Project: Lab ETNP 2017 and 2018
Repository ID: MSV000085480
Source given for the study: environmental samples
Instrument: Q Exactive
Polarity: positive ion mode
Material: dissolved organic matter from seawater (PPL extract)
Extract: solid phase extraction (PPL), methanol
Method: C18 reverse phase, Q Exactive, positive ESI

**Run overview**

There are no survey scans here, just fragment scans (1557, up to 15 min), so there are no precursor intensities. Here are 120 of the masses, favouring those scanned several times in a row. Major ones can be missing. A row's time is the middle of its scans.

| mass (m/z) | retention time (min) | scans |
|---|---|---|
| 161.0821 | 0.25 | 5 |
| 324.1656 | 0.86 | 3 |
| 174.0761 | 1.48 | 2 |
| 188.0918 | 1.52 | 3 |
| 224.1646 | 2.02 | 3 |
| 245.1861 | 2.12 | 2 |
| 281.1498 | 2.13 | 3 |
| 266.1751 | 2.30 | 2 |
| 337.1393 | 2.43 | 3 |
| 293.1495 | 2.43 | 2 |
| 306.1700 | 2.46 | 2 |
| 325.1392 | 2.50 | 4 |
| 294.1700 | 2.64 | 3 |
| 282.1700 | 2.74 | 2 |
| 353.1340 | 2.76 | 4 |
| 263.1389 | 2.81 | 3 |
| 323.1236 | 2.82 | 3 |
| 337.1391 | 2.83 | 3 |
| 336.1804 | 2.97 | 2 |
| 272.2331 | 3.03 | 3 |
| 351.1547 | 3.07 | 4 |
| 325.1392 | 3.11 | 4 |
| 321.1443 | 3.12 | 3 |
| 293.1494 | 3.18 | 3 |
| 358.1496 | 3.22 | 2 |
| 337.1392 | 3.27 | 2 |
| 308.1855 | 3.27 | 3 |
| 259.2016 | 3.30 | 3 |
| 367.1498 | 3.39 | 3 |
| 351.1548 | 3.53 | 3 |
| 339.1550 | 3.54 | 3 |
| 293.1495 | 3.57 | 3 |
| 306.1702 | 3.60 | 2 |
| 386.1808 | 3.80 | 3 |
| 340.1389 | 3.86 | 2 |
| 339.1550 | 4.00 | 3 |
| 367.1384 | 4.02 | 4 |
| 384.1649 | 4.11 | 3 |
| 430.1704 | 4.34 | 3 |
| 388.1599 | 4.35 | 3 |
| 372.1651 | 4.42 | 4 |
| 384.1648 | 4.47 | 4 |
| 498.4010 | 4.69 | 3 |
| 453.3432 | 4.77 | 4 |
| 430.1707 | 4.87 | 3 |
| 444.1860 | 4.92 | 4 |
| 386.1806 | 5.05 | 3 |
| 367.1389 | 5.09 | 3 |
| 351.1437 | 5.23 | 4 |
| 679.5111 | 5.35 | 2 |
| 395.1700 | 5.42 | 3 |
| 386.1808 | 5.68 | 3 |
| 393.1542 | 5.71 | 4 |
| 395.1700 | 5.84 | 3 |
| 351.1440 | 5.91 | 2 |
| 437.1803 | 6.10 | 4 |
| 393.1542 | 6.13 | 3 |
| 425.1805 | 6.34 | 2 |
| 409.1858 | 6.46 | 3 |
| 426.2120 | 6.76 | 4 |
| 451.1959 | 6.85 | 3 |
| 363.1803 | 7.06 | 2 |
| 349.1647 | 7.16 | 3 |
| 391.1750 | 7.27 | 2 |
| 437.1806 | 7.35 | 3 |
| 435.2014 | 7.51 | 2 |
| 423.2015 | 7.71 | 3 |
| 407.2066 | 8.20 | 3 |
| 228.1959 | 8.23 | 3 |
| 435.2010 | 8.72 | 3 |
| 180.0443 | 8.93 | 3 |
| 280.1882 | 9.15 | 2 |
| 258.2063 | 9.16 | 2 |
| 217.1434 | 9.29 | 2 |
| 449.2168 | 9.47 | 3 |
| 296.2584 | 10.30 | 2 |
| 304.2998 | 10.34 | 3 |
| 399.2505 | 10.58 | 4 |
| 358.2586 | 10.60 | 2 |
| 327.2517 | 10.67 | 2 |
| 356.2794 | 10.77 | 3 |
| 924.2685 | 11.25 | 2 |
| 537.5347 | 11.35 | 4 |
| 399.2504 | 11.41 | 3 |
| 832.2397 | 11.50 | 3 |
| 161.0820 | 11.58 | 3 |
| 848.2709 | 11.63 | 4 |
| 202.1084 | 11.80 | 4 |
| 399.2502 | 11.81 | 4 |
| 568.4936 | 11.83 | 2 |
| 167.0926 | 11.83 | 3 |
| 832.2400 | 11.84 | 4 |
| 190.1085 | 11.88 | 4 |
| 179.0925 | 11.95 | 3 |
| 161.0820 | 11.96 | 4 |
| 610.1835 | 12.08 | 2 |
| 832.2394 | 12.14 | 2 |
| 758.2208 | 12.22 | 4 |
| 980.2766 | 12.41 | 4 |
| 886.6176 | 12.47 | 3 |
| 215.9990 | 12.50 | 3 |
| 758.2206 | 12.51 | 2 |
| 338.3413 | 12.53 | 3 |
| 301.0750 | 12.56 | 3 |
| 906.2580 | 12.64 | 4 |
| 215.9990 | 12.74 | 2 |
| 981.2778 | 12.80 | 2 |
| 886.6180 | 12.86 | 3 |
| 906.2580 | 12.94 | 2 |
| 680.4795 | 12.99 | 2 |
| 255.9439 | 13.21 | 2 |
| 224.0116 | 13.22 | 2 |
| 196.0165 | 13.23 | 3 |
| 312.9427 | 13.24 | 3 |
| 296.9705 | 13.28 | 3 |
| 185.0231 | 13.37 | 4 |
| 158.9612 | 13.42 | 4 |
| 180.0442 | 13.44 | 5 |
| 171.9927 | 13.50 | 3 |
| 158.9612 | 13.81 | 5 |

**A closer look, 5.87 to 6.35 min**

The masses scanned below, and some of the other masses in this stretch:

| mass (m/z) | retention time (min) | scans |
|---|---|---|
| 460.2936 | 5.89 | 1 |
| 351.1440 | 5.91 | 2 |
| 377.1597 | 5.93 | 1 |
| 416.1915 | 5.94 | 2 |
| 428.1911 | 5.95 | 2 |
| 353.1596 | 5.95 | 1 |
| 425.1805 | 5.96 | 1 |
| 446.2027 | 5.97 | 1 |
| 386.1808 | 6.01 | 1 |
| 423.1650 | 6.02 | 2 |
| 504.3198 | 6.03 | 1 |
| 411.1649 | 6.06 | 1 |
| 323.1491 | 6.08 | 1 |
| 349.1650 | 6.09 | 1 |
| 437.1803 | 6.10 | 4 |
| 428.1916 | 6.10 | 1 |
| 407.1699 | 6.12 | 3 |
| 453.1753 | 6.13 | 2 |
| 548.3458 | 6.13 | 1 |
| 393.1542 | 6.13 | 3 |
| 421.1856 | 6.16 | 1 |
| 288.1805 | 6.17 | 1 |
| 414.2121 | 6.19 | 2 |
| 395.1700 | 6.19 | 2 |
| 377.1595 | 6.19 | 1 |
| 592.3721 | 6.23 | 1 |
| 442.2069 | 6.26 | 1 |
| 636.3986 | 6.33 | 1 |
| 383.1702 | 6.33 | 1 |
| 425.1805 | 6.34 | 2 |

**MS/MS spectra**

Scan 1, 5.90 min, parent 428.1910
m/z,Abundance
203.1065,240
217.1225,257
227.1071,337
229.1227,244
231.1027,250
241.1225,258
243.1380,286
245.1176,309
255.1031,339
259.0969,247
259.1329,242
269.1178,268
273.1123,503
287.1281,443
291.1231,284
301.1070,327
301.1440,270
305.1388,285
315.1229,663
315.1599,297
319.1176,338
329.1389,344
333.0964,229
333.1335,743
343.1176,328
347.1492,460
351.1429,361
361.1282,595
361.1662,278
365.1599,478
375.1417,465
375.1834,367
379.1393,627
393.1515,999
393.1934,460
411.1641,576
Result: Likely formula C20H26O9 ([M+NH4]+, ion C20H30NO9+).
Fragment ions: m/z 203.1065 C13H15O2+ | m/z 217.1225 C14H17O2+ | m/z 227.1071 C15H15O2+ | m/z 229.1227 C15H17O2+ | m/z 243.1380 C16H19O2+ | m/z 245.1176 C15H17O3+ | m/z 259.1329 C16H19O3+ | m/z 269.1178 C17H17O3+ | m/z 287.1281 C17H19O4+ | m/z 291.1231 C16H19O5+ | m/z 301.1070 C17H17O5+ | m/z 301.1440 C18H21O4+ | m/z 305.1388 C17H21O5+ | m/z 315.1229 C18H19O5+ | m/z 315.1599 C19H23O4+ | m/z 319.1176 C17H19O6+ | m/z 329.1389 C19H21O5+ | m/z 333.0964 C17H17O7+ | m/z 333.1335 C18H21O6+ | m/z 343.1176 C19H19O6+ | m/z 347.1492 C19H23O6+ | m/z 351.1429 C18H23O7+ (loss of C2H7NO2) | m/z 361.1282 C19H21O7+ | m/z 365.1599 C19H25O7+ (loss of CH5NO2) | m/z 379.1393 C19H23O8+ | m/z 411.1641 C20H27O9+ (loss of NH3)

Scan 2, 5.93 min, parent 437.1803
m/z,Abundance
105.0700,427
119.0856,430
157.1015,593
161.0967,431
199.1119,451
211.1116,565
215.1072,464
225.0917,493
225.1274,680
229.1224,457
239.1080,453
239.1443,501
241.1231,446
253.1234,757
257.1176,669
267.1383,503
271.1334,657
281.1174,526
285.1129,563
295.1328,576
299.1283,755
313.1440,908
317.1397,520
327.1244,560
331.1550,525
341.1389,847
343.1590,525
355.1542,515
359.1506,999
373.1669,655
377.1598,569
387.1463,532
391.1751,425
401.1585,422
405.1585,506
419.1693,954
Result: Likely formula C22H28O9 ([M+H]+, ion C22H29O9+).
Fragment ions: m/z 105.0700 C8H9+ | m/z 119.0856 C9H11+ | m/z 157.1015 C12H13+ | m/z 161.0967 C11H13O+ | m/z 199.1119 C14H15O+ | m/z 211.1116 C15H15O+ | m/z 215.1072 C14H15O2+ | m/z 225.0917 C15H13O2+ | m/z 225.1274 C16H17O+ | m/z 229.1224 C15H17O2+ | m/z 241.1231 C16H17O2+ | m/z 257.1176 C16H17O3+ | m/z 267.1383 C18H19O2+ | m/z 271.1334 C17H19O3+ | m/z 285.1129 C17H17O4+ | m/z 295.1328 C19H19O3+ | m/z 299.1283 C18H19O4+ | m/z 313.1440 C19H21O4+ | m/z 331.1550 C19H23O5+ | m/z 341.1389 C20H21O5+ | m/z 355.1542 C21H23O5+ | m/z 377.1598 C20H25O7+ (loss of C2H4O2) | m/z 391.1751 C21H27O7+ (loss of CH2O2) | m/z 401.1585 C22H25O7+ (loss of 2 H2O) | m/z 419.1693 C22H27O8+ (loss of H2O)

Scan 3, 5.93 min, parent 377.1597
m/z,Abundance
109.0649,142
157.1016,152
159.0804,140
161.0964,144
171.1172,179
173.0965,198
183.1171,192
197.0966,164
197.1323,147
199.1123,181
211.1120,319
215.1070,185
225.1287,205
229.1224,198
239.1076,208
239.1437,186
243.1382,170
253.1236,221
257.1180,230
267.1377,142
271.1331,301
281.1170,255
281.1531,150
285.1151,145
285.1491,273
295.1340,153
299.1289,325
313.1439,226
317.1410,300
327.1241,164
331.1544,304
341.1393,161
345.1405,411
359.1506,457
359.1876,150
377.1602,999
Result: Ion formula C20H25O7+; adduct and structure open.
Fragment ions: m/z 109.0649 C7H9O+ | m/z 157.1016 C12H13+ | m/z 159.0804 C11H11O+ | m/z 161.0964 C11H13O+ | m/z 171.1172 C13H15+ | m/z 173.0965 C12H13O+ | m/z 183.1171 C14H15+ | m/z 197.0966 C14H13O+ | m/z 197.1323 C15H17+ | m/z 199.1123 C14H15O+ | m/z 211.1120 C15H15O+ | m/z 215.1070 C14H15O2+ | m/z 229.1224 C15H17O2+ | m/z 239.1437 C17H19O+ | m/z 243.1382 C16H19O2+ | m/z 257.1180 C16H17O3+ | m/z 267.1377 C18H19O2+ | m/z 271.1331 C17H19O3+ | m/z 281.1170 C18H17O3+ | m/z 281.1531 C19H21O2+ (loss of CH4O5) | m/z 285.1491 C18H21O3+ (loss of C2H4O4) | m/z 313.1439 C19H21O4+ (loss of CH2O2 + H2O) | m/z 331.1544 C19H23O5+ (loss of CH2O2) | m/z 341.1393 C20H21O5+ (loss of 2 H2O) | m/z 377.1602 C20H25O7+ (precursor)

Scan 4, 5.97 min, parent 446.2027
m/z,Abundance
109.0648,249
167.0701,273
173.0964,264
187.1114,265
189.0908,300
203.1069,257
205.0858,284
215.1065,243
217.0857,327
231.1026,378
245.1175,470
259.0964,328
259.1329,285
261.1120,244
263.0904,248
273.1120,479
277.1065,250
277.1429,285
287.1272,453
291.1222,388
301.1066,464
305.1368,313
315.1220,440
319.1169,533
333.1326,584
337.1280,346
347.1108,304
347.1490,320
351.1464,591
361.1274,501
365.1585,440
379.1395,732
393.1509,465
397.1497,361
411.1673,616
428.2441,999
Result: Likely formula C20H28O10 ([M+NH4]+, ion C20H32NO10+).
Fragment ions: m/z 109.0648 C7H9O+ | m/z 167.0701 C9H11O3+ | m/z 173.0964 C12H13O+ | m/z 187.1114 C13H15O+ | m/z 189.0908 C12H13O2+ | m/z 203.1069 C13H15O2+ | m/z 205.0858 C12H13O3+ | m/z 215.1065 C14H15O2+ | m/z 217.0857 C13H13O3+ | m/z 245.1175 C15H17O3+ | m/z 277.1429 C16H21O4+ | m/z 287.1272 C17H19O4+ | m/z 301.1066 C17H17O5+ | m/z 315.1220 C18H19O5+ | m/z 319.1169 C17H19O6+ | m/z 333.1326 C18H21O6+ | m/z 337.1280 C17H21O7+ | m/z 347.1490 C19H23O6+ | m/z 361.1274 C19H21O7+ | m/z 365.1585 C19H25O7+ | m/z 379.1395 C19H23O8+ | m/z 397.1497 C19H25O9+

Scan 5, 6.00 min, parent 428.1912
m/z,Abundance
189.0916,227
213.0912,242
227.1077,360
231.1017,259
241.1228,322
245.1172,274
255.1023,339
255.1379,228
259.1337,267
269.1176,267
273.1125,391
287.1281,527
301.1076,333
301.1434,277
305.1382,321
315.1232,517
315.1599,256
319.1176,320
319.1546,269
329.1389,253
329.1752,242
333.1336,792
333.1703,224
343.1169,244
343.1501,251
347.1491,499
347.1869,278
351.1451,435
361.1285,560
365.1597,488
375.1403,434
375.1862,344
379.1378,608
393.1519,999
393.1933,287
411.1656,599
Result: Likely formula C20H26O9 ([M+NH4]+, ion C20H30NO9+).
Fragment ions: m/z 189.0916 C12H13O2+ | m/z 213.0912 C14H13O2+ | m/z 231.1017 C14H15O3+ | m/z 245.1172 C15H17O3+ | m/z 255.1379 C17H19O2+ | m/z 259.1337 C16H19O3+ | m/z 269.1176 C17H17O3+ | m/z 287.1281 C17H19O4+ | m/z 301.1076 C17H17O5+ | m/z 301.1434 C18H21O4+ | m/z 305.1382 C17H21O5+ | m/z 315.1232 C18H19O5+ | m/z 315.1599 C19H23O4+ | m/z 319.1176 C17H19O6+ | m/z 319.1546 C18H23O5+ | m/z 329.1389 C19H21O5+ | m/z 333.1336 C18H21O6+ | m/z 333.1703 C19H25O5+ (loss of CH5NO4) | m/z 343.1169 C19H19O6+ | m/z 347.1491 C19H23O6+ | m/z 361.1285 C19H21O7+ | m/z 365.1597 C19H25O7+ (loss of CH5NO2) | m/z 379.1378 C19H23O8+ | m/z 411.1656 C20H27O9+ (loss of NH3)

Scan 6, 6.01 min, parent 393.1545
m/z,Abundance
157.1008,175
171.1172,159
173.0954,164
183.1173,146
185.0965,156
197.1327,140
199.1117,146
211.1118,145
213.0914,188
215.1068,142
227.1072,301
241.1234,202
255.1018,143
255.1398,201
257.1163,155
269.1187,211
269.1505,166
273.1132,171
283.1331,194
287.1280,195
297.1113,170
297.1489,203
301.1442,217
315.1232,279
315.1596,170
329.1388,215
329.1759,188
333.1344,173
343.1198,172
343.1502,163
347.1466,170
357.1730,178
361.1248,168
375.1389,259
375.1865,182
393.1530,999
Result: Likely formula C20H24O8 ([M+H]+, ion C20H25O8+).
Fragment ions: m/z 157.1008 C12H13+ | m/z 171.1172 C13H15+ | m/z 173.0954 C12H13O+ | m/z 183.1173 C14H15+ | m/z 185.0965 C13H13O+ | m/z 197.1327 C15H17+ | m/z 199.1117 C14H15O+ | m/z 211.1118 C15H15O+ | m/z 213.0914 C14H13O2+ | m/z 215.1068 C14H15O2+ | m/z 227.1072 C15H15O2+ | m/z 255.1018 C16H15O3+ | m/z 257.1163 C16H17O3+ | m/z 283.1331 C18H19O3+ | m/z 287.1280 C17H19O4+ | m/z 297.1113 C18H17O4+ | m/z 297.1489 C19H21O3+ (loss of CH4O5) | m/z 301.1442 C18H21O4+ (loss of C2H4O4) | m/z 315.1232 C18H19O5+ (loss of C2H6O3) | m/z 315.1596 C19H23O4+ (loss of CH2O4) | m/z 329.1388 C19H21O5+ (loss of CH2O2 + H2O) | m/z 393.1530 C20H25O8+ (precursor)

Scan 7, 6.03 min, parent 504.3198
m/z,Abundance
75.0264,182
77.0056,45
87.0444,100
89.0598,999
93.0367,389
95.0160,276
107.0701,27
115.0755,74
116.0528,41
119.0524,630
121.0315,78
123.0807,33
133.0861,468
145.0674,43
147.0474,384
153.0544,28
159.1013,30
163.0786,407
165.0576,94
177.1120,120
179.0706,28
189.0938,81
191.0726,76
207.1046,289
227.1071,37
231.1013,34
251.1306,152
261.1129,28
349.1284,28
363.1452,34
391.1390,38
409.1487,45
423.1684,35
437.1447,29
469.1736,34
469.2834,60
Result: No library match. No formula scored well. By mass alone: 133.0861 C6H13O3+, 115.0755 C6H11O2+, 89.0598 C4H9O2+, 87.0444 C4H7O2+. Commonly read as 133.0861 (polyethylene glycol unit), 89.0598 (polyethylene glycol unit), though other structures fit.

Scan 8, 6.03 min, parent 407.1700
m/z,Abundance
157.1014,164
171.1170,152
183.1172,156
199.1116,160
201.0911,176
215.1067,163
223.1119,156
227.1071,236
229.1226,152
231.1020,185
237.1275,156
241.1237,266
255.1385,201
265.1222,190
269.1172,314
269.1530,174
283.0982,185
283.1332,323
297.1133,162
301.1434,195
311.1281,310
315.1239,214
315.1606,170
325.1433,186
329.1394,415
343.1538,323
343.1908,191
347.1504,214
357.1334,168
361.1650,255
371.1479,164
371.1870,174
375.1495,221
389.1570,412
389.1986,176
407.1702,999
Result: Likely formula C21H26O8 ([M+H]+, ion C21H27O8+).
Fragment ions: m/z 157.1014 C12H13+ | m/z 171.1170 C13H15+ | m/z 183.1172 C14H15+ | m/z 199.1116 C14H15O+ | m/z 201.0911 C13H13O2+ | m/z 215.1067 C14H15O2+ | m/z 223.1119 C16H15O+ | m/z 227.1071 C15H15O2+ | m/z 229.1226 C15H17O2+ | m/z 231.1020 C14H15O3+ | m/z 237.1275 C17H17O+ | m/z 255.1385 C17H19O2+ | m/z 265.1222 C18H17O2+ | m/z 269.1172 C17H17O3+ | m/z 269.1530 C18H21O2+ | m/z 283.1332 C18H19O3+ | m/z 301.1434 C18H21O4+ | m/z 311.1281 C19H19O4+ | m/z 325.1433 C20H21O4+ | m/z 343.1538 C20H23O5+ (loss of CH2O2 + H2O) | m/z 357.1334 C20H21O6+ | m/z 361.1650 C20H25O6+ (loss of CH2O2) | m/z 371.1479 C21H23O6+ (loss of 2 H2O) | m/z 407.1702 C21H27O8+ (precursor)

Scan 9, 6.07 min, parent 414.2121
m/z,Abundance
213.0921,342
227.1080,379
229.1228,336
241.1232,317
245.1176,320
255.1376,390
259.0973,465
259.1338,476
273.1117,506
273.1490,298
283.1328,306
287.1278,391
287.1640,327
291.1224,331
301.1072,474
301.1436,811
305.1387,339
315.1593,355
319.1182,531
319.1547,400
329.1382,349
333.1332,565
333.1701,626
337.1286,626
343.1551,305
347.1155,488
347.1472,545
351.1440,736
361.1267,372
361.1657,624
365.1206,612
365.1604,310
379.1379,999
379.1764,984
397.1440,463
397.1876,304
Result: Likely formula C20H28O8 ([M+NH4]+, ion C20H32NO8+).

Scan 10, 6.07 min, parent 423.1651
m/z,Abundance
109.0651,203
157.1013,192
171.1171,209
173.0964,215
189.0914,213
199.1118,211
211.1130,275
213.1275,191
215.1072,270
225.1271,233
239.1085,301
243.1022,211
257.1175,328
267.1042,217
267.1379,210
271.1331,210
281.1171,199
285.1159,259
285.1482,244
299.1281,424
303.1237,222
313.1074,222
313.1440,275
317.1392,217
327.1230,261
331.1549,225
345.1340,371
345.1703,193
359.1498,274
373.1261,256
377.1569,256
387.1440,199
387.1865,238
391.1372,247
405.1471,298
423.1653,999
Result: Likely formula C21H26O9 ([M+H]+, ion C21H27O9+).
Fragment ions: m/z 109.0651 C7H9O+ | m/z 157.1013 C12H13+ | m/z 171.1171 C13H15+ | m/z 173.0964 C12H13O+ | m/z 189.0914 C12H13O2+ | m/z 199.1118 C14H15O+ | m/z 213.1275 C15H17O+ | m/z 215.1072 C14H15O2+ | m/z 225.1271 C16H17O+ | m/z 243.1022 C15H15O3+ | m/z 257.1175 C16H17O3+ | m/z 267.1379 C18H19O2+ | m/z 271.1331 C17H19O3+ | m/z 281.1171 C18H17O3+ | m/z 285.1482 C18H21O3+ | m/z 299.1281 C18H19O4+ | m/z 303.1237 C17H19O5+ | m/z 313.1074 C18H17O5+ | m/z 313.1440 C19H21O4+ | m/z 317.1392 C18H21O5+ | m/z 327.1230 C19H19O5+ | m/z 331.1549 C19H23O5+ (loss of C2H4O4) | m/z 345.1340 C19H21O6+ (loss of C2H6O3) | m/z 345.1703 C20H25O5+ (loss of CH2O4) | m/z 359.1498 C20H23O6+ (loss of CH2O2 + H2O) | m/z 387.1440 C21H23O7+ (loss of 2 H2O) | m/z 423.1653 C21H27O9+ (precursor)

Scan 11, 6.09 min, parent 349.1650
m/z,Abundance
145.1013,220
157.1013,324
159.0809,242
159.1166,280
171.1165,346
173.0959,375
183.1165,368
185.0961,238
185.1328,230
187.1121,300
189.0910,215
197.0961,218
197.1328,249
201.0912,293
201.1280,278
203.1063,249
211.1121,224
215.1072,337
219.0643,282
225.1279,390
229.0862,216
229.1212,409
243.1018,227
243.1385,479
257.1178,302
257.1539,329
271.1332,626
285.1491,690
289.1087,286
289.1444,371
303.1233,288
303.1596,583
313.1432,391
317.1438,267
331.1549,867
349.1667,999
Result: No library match. Candidate ion formulas, none certain: C19H25O6+ 0.89. Top candidate: [M+H]+ of C19H24O6. Under C19H25O6+: fragments: 331.1549 C19H23O5+, 313.1432 C19H21O4+, 303.1596 C18H23O4+, 303.1233 C17H19O5+, 289.1444 C17H21O4+, 285.1491 C18H21O3+, 271.1332 C17H19O3+, 257.1539 C17H21O2+, 257.1178 C16H17O3+, 243.1385 C16H19O2+, 243.1018 C15H15O3+, 229.0862 C14H13O3+, 225.1279 C16H17O+, 219.0643 C12H11O4+, 215.1072 C14H15O2+, 211.1121 C15H15O+, 203.1063 C13H15O2+, 201.1280 C14H17O+, 201.0912 C13H13O2+, 197.1328 C15H17+, 197.0961 C14H13O+, 189.0910 C12H13O2+, 187.1121 C13H15O+, 185.1328 C14H17+, 185.0961 C13H13O+, 183.1165 C14H15+, 173.0959 C12H13O+, 171.1165 C13H15+, 159.1166 C12H15+, 159.0809 C11H11O+, 157.1013 C12H13+, 145.1013 C11H13+. Mass differences fit H2O to 331.1549, 2 H2O to 313.1432, CH2O2 to 303.1596, CH2O2 + H2O to 285.1491.

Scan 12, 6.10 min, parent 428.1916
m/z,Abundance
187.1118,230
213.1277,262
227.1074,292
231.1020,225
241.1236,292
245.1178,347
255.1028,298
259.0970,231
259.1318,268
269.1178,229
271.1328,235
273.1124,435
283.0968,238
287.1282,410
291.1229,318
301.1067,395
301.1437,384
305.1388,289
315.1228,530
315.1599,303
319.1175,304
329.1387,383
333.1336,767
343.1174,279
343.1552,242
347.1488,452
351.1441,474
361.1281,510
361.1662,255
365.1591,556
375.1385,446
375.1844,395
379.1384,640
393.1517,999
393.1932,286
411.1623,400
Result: Likely formula C20H26O9 ([M+NH4]+, ion C20H30NO9+).
Fragment ions: m/z 187.1118 C13H15O+ | m/z 213.1277 C15H17O+ | m/z 227.1074 C15H15O2+ | m/z 231.1020 C14H15O3+ | m/z 245.1178 C15H17O3+ | m/z 269.1178 C17H17O3+ | m/z 271.1328 C17H19O3+ | m/z 283.0968 C17H15O4+ | m/z 287.1282 C17H19O4+ | m/z 291.1229 C16H19O5+ | m/z 301.1067 C17H17O5+ | m/z 301.1437 C18H21O4+ | m/z 305.1388 C17H21O5+ | m/z 315.1228 C18H19O5+ | m/z 315.1599 C19H23O4+ | m/z 319.1175 C17H19O6+ | m/z 329.1387 C19H21O5+ | m/z 333.1336 C18H21O6+ | m/z 343.1174 C19H19O6+ | m/z 347.1488 C19H23O6+ | m/z 351.1441 C18H23O7+ (loss of C2H7NO2) | m/z 361.1281 C19H21O7+ | m/z 365.1591 C19H25O7+ (loss of CH5NO2) | m/z 379.1384 C19H23O8+

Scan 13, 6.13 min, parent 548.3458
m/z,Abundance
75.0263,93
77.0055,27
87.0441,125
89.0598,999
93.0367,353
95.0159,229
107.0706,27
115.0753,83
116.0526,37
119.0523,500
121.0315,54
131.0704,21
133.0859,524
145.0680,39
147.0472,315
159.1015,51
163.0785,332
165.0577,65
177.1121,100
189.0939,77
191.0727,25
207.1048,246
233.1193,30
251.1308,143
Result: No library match. No formula scored well. By mass alone: 159.1015 C8H15O3+, 133.0859 C6H13O3+, 115.0753 C6H11O2+, 89.0598 C4H9O2+, 87.0441 C4H7O2+. Commonly read as 133.0859 (polyethylene glycol unit), 89.0598 (polyethylene glycol unit), though other structures fit.

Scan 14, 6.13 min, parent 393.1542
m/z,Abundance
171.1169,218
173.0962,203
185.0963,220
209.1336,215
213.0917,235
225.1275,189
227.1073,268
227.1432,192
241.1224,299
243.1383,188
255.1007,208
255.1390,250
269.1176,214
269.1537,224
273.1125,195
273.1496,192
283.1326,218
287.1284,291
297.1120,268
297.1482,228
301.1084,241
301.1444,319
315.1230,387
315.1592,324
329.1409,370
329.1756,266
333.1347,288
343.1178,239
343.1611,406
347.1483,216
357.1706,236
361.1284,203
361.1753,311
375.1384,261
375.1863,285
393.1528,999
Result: Best ion formula, uncertain: C20H25O8+.
Fragment ions: m/z 171.1169 C13H15+ | m/z 173.0962 C12H13O+ | m/z 185.0963 C13H13O+ | m/z 213.0917 C14H13O2+ | m/z 225.1275 C16H17O+ | m/z 227.1073 C15H15O2+ | m/z 227.1432 C16H19O+ | m/z 241.1224 C16H17O2+ | m/z 243.1383 C16H19O2+ | m/z 255.1007 C16H15O3+ | m/z 269.1176 C17H17O3+ | m/z 269.1537 C18H21O2+ | m/z 273.1125 C16H17O4+ | m/z 283.1326 C18H19O3+ | m/z 287.1284 C17H19O4+ | m/z 297.1120 C18H17O4+ | m/z 297.1482 C19H21O3+ (loss of CH4O5) | m/z 315.1230 C18H19O5+ (loss of C2H6O3) | m/z 315.1592 C19H23O4+ (loss of CH2O4) | m/z 343.1178 C19H19O6+ | m/z 347.1483 C19H23O6+ (loss of CH2O2) | m/z 361.1284 C19H21O7+ (loss of CH4O) | m/z 393.1528 C20H25O8+ (precursor)

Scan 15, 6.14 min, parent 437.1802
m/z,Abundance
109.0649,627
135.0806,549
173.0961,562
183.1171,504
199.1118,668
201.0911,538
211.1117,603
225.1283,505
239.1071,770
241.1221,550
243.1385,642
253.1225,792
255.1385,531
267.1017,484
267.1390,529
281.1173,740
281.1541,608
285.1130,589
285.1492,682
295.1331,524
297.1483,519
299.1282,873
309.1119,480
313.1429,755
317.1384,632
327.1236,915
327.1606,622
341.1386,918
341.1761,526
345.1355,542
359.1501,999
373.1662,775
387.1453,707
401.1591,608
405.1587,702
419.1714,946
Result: Likely formula C22H28O9 ([M+H]+, ion C22H29O9+).
Fragment ions: m/z 109.0649 C7H9O+ | m/z 135.0806 C9H11O+ | m/z 173.0961 C12H13O+ | m/z 183.1171 C14H15+ | m/z 199.1118 C14H15O+ | m/z 201.0911 C13H13O2+ | m/z 211.1117 C15H15O+ | m/z 225.1283 C16H17O+ | m/z 239.1071 C16H15O2+ | m/z 241.1221 C16H17O2+ | m/z 243.1385 C16H19O2+ | m/z 253.1225 C17H17O2+ | m/z 255.1385 C17H19O2+ | m/z 281.1541 C19H21O2+ | m/z 285.1130 C17H17O4+ | m/z 285.1492 C18H21O3+ | m/z 295.1331 C19H19O3+ | m/z 297.1483 C19H21O3+ | m/z 299.1282 C18H19O4+ | m/z 309.1119 C19H17O4+ | m/z 313.1429 C19H21O4+ | m/z 317.1384 C18H21O5+ | m/z 327.1236 C19H19O5+ | m/z 341.1386 C20H21O5+ | m/z 401.1591 C22H25O7+ (loss of 2 H2O)

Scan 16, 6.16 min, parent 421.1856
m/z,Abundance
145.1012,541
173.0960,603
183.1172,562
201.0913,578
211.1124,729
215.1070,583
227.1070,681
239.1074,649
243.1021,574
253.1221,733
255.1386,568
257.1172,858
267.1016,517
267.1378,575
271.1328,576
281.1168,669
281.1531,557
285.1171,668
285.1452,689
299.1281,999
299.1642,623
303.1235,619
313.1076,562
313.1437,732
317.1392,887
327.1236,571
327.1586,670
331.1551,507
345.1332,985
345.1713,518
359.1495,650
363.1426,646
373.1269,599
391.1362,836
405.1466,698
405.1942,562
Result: Likely formula C22H28O8 ([M+H]+, ion C22H29O8+).
Fragment ions: m/z 145.1012 C11H13+ | m/z 173.0960 C12H13O+ | m/z 183.1172 C14H15+ | m/z 201.0913 C13H13O2+ | m/z 211.1124 C15H15O+ | m/z 215.1070 C14H15O2+ | m/z 227.1070 C15H15O2+ | m/z 239.1074 C16H15O2+ | m/z 243.1021 C15H15O3+ | m/z 253.1221 C17H17O2+ | m/z 255.1386 C17H19O2+ | m/z 257.1172 C16H17O3+ | m/z 267.1378 C18H19O2+ | m/z 271.1328 C17H19O3+ | m/z 281.1531 C19H21O2+ | m/z 299.1281 C18H19O4+ | m/z 299.1642 C19H23O3+ | m/z 303.1235 C17H19O5+ | m/z 313.1437 C19H21O4+ | m/z 317.1392 C18H21O5+ | m/z 327.1236 C19H19O5+ | m/z 327.1586 C20H23O4+ (loss of C2H6O4) | m/z 345.1332 C19H21O6+ (loss of C3H8O2) | m/z 359.1495 C20H23O6+ (loss of C2H6O2)

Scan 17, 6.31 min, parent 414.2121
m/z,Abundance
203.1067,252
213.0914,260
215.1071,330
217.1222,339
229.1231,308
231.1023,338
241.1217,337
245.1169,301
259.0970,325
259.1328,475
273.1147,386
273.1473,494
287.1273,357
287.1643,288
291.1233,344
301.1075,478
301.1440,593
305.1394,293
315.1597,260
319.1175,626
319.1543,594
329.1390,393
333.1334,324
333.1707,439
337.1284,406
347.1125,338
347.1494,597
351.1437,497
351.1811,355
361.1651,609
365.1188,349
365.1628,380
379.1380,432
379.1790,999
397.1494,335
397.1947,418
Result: Likely formula C20H28O8 ([M+NH4]+, ion C20H32NO8+).
Fragment ions: m/z 203.1067 C13H15O2+ | m/z 213.0914 C14H13O2+ | m/z 215.1071 C14H15O2+ | m/z 217.1222 C14H17O2+ | m/z 287.1273 C17H19O4+ | m/z 287.1643 C18H23O3+ | m/z 301.1075 C17H17O5+ | m/z 301.1440 C18H21O4+ | m/z 315.1597 C19H23O4+ | m/z 319.1175 C17H19O6+ | m/z 319.1543 C18H23O5+ | m/z 329.1390 C19H21O5+ | m/z 333.1334 C18H21O6+ | m/z 337.1284 C17H21O7+ | m/z 347.1494 C19H23O6+ | m/z 351.1437 C18H23O7+ | m/z 351.1811 C19H27O6+ (loss of CH5NO2) | m/z 361.1651 C20H25O6+ (loss of 2 H2O + NH3)

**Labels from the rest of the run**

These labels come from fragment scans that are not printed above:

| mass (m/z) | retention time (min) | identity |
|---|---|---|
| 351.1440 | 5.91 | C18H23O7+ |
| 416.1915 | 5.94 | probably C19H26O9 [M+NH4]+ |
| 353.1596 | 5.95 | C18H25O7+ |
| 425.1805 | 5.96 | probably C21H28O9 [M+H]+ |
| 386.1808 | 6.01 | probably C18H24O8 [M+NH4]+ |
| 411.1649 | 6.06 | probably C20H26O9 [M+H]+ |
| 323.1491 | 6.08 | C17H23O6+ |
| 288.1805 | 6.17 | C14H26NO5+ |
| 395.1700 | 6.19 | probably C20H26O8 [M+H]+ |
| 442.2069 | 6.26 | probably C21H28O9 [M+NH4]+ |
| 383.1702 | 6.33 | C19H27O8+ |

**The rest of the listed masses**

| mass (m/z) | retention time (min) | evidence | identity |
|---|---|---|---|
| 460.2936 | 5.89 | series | likely an ethoxylated polymer, in a series with steps of C2H4O |
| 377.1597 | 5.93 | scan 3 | C20H25O7+ |
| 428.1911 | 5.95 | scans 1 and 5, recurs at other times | probably C20H26O9 [M+NH4]+ (perhaps background, or a peak's tail) |
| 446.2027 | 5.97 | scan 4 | probably C20H28O10 [M+NH4]+ |
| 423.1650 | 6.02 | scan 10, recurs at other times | probably C21H26O9 [M+H]+ (perhaps background, or a peak's tail) |
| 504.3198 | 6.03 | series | likely an ethoxylated polymer, in a series with steps of C2H4O |
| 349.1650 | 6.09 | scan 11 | unlabelled |
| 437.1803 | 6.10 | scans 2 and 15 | probably C22H28O9 [M+H]+ |
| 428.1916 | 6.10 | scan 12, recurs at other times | probably C20H26O9 [M+NH4]+ (perhaps background, or a peak's tail) |
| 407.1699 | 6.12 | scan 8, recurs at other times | probably C21H26O8 [M+H]+ (perhaps background, or a peak's tail) |
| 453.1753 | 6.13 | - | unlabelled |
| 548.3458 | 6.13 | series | likely an ethoxylated polymer, in a series with steps of C2H4O |
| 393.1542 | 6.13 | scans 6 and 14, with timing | probably [M+H-H2O]+ of the molecule that gives 411.1649 (C20H26O9) |
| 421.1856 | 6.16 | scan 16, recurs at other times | probably C22H28O8 [M+H]+ (perhaps background, or a peak's tail) |
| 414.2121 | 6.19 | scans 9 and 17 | probably C20H28O8 [M+NH4]+ |
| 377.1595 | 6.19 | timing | probably [M+H-H2O]+ of the molecule that gives 395.1700 (C20H26O8) |
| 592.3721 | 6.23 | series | likely an ethoxylated polymer, in a series with steps of C2H4O |
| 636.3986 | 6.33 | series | likely an ethoxylated polymer, in a series with steps of C2H4O |
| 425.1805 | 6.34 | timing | probably [M+H]+ of the molecule that gives 442.2069 (C21H28O9) |

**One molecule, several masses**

- At 6.06 min, 2 masses probably come from one molecule, C20H26O9: 411.1649 [M+H]+ and 393.1542 [M+H-H2O]+.
- At 6.19 min, 2 masses probably come from one molecule, C20H26O8: 395.1700 [M+H]+ and 377.1595 [M+H-H2O]+.
- At 6.26 min, 2 masses probably come from one molecule, C21H28O9: 442.2069 [M+NH4]+ and 425.1805 [M+H]+.